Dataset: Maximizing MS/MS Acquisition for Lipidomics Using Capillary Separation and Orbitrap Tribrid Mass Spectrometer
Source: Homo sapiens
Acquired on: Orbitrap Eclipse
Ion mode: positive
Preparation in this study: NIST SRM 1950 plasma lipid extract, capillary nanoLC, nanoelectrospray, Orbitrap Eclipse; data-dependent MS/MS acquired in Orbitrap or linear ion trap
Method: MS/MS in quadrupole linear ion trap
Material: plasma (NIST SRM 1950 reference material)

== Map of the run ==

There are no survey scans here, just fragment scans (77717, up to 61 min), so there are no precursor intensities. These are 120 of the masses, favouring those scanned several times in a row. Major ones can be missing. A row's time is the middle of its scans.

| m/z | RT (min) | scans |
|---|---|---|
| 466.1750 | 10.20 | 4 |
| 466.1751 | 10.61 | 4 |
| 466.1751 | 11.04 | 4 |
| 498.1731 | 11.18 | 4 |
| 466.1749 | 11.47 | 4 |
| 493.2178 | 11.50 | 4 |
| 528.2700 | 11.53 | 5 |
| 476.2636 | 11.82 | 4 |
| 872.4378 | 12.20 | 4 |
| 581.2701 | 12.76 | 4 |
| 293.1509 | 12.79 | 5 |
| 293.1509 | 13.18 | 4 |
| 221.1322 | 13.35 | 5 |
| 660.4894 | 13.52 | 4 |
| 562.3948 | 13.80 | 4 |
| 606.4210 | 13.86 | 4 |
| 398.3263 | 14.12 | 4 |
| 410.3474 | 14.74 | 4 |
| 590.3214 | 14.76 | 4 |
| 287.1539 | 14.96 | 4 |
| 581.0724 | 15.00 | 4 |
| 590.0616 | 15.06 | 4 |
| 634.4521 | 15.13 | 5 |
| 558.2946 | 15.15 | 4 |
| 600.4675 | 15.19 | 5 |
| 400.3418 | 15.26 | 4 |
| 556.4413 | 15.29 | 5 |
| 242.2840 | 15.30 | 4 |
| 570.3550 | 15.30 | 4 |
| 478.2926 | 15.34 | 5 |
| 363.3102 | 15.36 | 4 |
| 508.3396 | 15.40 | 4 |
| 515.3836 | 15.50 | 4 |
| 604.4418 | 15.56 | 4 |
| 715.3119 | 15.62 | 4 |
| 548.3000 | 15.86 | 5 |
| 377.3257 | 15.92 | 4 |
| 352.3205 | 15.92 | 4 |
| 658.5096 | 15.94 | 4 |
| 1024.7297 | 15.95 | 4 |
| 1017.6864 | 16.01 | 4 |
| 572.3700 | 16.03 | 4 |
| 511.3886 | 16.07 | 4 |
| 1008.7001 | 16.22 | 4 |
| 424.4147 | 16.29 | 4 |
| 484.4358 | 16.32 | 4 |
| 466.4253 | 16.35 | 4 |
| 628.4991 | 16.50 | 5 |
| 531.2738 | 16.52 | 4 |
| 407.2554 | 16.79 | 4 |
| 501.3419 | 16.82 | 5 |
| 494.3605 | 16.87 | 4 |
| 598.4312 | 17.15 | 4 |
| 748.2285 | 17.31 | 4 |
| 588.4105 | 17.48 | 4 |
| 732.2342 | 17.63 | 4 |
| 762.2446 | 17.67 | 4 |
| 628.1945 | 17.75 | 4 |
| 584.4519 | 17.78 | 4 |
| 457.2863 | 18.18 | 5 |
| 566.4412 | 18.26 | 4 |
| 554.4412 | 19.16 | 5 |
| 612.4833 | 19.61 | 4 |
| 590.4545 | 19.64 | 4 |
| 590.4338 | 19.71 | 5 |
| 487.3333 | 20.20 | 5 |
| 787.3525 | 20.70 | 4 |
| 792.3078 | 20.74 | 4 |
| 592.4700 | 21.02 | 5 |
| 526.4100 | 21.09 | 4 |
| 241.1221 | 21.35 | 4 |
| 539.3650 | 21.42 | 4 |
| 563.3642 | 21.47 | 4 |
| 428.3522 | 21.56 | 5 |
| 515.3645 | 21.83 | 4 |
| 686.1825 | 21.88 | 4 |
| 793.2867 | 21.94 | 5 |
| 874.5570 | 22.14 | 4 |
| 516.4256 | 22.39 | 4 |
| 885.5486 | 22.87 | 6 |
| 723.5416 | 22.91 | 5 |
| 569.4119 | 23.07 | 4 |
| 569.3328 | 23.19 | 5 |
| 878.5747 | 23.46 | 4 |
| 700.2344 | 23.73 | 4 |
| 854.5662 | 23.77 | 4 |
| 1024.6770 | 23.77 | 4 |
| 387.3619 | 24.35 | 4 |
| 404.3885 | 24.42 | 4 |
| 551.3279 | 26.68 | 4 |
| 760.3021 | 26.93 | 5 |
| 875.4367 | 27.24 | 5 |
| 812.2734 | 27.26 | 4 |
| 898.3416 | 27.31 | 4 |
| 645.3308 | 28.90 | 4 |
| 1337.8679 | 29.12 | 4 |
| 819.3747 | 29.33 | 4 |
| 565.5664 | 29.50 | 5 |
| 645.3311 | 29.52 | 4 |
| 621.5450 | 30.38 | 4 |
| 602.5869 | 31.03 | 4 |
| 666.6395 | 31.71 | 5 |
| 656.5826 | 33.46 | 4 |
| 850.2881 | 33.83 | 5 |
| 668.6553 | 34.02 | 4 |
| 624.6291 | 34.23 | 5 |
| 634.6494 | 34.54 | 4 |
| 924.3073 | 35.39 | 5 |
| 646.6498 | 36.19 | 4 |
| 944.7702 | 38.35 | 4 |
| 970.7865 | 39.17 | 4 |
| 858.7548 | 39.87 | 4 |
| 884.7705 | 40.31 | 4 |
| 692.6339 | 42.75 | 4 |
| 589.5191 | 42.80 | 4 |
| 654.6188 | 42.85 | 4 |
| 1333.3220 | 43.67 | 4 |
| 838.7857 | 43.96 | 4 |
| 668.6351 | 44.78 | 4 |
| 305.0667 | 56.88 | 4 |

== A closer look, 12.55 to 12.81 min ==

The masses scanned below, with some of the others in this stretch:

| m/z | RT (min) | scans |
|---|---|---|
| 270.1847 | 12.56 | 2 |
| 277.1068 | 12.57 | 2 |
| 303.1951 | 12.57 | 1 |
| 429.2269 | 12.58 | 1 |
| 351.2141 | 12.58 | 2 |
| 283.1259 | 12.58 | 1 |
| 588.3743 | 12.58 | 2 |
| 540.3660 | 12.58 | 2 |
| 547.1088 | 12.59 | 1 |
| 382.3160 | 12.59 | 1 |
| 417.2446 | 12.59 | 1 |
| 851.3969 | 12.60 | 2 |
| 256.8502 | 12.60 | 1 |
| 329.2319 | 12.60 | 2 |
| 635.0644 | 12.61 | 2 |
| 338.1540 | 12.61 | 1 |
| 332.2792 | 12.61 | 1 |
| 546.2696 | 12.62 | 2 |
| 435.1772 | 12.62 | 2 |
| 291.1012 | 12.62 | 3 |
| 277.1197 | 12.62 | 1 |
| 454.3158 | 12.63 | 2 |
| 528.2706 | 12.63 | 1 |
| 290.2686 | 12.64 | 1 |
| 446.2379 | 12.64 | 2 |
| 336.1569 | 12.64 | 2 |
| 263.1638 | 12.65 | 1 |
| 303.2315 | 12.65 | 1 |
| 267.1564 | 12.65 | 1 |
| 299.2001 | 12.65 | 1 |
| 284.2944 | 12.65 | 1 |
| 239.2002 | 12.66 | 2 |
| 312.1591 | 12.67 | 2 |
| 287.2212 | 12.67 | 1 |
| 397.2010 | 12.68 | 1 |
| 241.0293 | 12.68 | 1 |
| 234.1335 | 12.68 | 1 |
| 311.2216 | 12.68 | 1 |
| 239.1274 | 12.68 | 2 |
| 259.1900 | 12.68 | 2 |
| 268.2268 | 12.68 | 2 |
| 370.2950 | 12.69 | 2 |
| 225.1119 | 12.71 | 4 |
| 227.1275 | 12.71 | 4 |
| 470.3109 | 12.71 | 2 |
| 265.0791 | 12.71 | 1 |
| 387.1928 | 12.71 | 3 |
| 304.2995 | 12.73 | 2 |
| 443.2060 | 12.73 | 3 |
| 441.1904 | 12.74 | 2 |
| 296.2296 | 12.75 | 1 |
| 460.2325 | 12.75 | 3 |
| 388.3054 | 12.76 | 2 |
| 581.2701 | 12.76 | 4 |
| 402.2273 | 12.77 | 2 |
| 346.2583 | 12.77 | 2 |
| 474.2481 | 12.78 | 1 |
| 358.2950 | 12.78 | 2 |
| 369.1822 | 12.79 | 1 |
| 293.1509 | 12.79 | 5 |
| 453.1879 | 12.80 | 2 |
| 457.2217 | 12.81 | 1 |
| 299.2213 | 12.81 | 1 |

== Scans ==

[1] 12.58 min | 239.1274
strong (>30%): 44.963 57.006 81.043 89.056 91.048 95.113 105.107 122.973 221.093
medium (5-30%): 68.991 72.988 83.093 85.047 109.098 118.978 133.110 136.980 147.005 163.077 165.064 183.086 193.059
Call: No annotation.

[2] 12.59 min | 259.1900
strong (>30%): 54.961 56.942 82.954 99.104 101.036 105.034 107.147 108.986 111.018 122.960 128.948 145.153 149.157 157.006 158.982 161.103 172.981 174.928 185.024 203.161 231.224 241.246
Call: Unknown.

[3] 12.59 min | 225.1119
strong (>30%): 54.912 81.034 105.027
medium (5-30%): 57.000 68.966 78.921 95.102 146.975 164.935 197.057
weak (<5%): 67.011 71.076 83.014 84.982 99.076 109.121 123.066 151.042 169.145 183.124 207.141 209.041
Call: The ion is C12H17O4+. A better scan would help confirm this.

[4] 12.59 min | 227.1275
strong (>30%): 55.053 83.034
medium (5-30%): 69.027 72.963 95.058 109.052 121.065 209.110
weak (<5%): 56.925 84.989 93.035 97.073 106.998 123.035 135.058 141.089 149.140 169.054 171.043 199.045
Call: The ion is C12H19O4+. A better scan would help confirm this.

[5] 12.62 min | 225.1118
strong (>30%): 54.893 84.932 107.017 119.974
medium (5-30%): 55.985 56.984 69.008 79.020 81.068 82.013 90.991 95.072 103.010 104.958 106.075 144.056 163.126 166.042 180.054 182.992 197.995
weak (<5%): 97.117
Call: The ion is C12H17O4+. A better scan would help confirm this. Some main peaks are unassigned, so the spectrum may be mixed.

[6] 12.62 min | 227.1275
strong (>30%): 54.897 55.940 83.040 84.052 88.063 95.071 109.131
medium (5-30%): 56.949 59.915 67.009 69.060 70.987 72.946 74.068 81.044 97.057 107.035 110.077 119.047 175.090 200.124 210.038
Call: The ion is C12H19O4+. A better scan would help confirm this. Some main peaks are unassigned, so the spectrum may be mixed.

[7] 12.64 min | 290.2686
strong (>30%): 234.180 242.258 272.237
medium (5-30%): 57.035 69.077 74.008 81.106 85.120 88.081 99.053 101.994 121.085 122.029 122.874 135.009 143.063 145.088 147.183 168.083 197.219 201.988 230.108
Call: Tentative composition C16H36NO3+. This ion alone may not settle the call.

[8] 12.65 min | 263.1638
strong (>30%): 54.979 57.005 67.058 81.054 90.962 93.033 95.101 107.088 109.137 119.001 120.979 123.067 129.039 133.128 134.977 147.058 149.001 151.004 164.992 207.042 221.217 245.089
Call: Unknown.

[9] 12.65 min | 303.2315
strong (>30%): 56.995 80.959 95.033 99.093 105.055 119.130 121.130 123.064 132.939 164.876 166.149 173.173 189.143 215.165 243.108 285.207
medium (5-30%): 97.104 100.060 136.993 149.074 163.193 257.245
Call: Unknown.

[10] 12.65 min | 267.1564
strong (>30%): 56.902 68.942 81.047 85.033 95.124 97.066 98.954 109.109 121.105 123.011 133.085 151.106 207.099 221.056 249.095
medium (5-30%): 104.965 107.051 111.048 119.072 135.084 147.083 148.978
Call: Unknown.

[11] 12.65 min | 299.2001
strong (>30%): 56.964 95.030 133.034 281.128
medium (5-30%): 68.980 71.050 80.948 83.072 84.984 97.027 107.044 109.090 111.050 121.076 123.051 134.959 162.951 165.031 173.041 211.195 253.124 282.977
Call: Unknown.

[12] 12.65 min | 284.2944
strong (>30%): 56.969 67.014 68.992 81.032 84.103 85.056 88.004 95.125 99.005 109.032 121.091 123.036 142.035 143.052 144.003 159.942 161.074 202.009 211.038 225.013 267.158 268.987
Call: Tentative composition C18H38NO+. Some main peaks are unassigned, so the spectrum may be mixed.

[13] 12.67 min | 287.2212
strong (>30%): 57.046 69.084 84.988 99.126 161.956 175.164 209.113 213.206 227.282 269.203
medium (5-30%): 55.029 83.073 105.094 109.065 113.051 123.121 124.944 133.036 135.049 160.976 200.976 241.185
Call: No confident match or formula.

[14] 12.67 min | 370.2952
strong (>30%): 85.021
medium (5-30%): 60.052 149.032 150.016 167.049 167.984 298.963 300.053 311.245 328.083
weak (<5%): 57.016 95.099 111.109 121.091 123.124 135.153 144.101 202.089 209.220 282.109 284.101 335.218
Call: Tentative composition C21H40NO4+. Some main peaks are unassigned, so the spectrum may be mixed.

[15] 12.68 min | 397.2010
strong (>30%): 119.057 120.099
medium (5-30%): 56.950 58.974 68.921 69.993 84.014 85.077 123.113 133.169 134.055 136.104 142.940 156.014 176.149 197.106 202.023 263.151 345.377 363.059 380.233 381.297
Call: The ion is C24H29O5+. A better scan would help confirm this. Some main peaks are unassigned, so the spectrum may be mixed.

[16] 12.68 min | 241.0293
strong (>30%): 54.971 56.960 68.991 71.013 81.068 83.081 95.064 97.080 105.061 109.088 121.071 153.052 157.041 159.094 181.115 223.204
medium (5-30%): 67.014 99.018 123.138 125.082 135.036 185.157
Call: No annotation.

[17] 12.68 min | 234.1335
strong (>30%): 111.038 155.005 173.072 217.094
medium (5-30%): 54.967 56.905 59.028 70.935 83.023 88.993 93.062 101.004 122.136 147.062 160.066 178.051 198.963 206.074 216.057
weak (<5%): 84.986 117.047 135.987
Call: Tentative composition C10H20NO5+. Some main peaks are unassigned, so the spectrum may be mixed.

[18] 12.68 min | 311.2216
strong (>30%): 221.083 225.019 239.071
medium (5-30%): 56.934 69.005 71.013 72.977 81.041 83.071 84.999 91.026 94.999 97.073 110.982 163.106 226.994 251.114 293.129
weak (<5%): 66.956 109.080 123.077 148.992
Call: Likely siloxane background ion. A better scan would help confirm this. (p = 0.93)

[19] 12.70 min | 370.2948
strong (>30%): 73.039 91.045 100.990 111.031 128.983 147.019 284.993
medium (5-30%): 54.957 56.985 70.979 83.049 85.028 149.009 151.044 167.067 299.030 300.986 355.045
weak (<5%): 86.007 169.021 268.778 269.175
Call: The ion is C21H40NO4+. A better scan would help confirm this. Some main peaks are unassigned, so the spectrum may be mixed.

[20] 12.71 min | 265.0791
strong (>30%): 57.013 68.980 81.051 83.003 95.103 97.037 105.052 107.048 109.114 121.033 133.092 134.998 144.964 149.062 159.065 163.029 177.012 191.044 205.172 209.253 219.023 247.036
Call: Unknown.

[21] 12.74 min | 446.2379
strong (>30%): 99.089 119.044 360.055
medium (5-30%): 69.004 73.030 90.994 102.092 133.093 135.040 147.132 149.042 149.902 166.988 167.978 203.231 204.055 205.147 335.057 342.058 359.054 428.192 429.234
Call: Tentative composition C21H36NO9+. A better scan would help confirm this. Some main peaks are unassigned, so the spectrum may be mixed.

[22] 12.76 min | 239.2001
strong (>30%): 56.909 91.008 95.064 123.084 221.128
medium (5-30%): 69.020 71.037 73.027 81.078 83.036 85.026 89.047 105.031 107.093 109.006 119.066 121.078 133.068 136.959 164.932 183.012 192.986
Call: Not annotated.

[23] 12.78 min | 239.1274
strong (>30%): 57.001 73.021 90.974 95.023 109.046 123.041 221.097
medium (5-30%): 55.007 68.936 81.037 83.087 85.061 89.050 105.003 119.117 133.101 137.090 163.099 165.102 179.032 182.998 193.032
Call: No annotation.

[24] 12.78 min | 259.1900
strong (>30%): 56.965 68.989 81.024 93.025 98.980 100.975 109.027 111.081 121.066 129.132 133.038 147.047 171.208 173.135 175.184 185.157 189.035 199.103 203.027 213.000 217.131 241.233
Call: Unassigned.

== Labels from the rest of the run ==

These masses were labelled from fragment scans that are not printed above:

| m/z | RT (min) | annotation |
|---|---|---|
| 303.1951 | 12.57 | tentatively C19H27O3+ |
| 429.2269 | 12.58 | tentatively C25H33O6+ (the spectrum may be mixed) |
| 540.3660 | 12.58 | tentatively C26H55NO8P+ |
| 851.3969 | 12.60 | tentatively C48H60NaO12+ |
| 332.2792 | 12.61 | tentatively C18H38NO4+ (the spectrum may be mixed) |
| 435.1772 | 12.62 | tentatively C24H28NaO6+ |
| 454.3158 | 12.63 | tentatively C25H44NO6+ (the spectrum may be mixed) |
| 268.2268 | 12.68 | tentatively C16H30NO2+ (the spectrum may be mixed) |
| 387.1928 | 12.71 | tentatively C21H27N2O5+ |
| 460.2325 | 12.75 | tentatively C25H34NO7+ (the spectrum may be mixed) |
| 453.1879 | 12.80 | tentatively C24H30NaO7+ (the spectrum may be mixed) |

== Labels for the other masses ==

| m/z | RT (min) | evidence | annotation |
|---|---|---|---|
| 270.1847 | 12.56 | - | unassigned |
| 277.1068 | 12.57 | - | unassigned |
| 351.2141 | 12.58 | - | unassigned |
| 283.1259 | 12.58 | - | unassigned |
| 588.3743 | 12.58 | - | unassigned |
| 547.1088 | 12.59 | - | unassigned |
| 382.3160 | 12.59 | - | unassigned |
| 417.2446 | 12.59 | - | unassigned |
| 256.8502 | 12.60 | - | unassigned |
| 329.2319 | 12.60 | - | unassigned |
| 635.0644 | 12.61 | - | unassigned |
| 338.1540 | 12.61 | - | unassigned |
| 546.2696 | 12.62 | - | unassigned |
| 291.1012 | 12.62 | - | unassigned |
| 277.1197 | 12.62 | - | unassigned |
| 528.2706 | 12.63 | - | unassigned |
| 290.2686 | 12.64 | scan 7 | tentatively C16H36NO3+ |
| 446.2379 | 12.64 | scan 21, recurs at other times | tentatively C21H36NO9+ (the spectrum may be mixed) (perhaps background, or a peak's tail) |
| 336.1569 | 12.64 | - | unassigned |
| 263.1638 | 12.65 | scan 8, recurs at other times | unassigned (perhaps background, or a peak's tail) |
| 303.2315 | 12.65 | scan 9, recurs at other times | unassigned (perhaps background, or a peak's tail) |
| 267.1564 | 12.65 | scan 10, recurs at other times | unassigned (perhaps background, or a peak's tail) |
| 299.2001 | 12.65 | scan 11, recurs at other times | unassigned (perhaps background, or a peak's tail) |
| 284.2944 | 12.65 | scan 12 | tentatively C18H38NO+ (the spectrum may be mixed) |
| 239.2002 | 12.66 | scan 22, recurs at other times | unassigned (perhaps background, or a peak's tail) |
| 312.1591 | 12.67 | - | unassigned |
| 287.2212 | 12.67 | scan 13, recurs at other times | unassigned (perhaps background, or a peak's tail) |
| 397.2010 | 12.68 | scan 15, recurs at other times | probably C24H29O5+ (the spectrum may be mixed) (perhaps background, or a peak's tail) |
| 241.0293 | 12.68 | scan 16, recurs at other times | unassigned (perhaps background, or a peak's tail) |
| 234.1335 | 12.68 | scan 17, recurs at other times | tentatively C10H20NO5+ (the spectrum may be mixed) (perhaps background, or a peak's tail) |
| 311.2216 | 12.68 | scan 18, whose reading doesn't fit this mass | unassigned |
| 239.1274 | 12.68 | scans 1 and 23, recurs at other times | unassigned (perhaps background, or a peak's tail) |
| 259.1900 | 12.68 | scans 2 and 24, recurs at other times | unassigned (perhaps background, or a peak's tail) |
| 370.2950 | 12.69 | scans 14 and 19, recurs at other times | tentatively C21H40NO4+ (the spectrum may be mixed) (perhaps background, or a peak's tail) |
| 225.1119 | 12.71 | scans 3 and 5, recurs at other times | probably C12H17O4+ (perhaps background, or a peak's tail) |
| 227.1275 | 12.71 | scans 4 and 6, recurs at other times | probably C12H19O4+ (perhaps background, or a peak's tail) |
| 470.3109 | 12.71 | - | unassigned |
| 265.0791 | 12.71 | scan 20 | unassigned |
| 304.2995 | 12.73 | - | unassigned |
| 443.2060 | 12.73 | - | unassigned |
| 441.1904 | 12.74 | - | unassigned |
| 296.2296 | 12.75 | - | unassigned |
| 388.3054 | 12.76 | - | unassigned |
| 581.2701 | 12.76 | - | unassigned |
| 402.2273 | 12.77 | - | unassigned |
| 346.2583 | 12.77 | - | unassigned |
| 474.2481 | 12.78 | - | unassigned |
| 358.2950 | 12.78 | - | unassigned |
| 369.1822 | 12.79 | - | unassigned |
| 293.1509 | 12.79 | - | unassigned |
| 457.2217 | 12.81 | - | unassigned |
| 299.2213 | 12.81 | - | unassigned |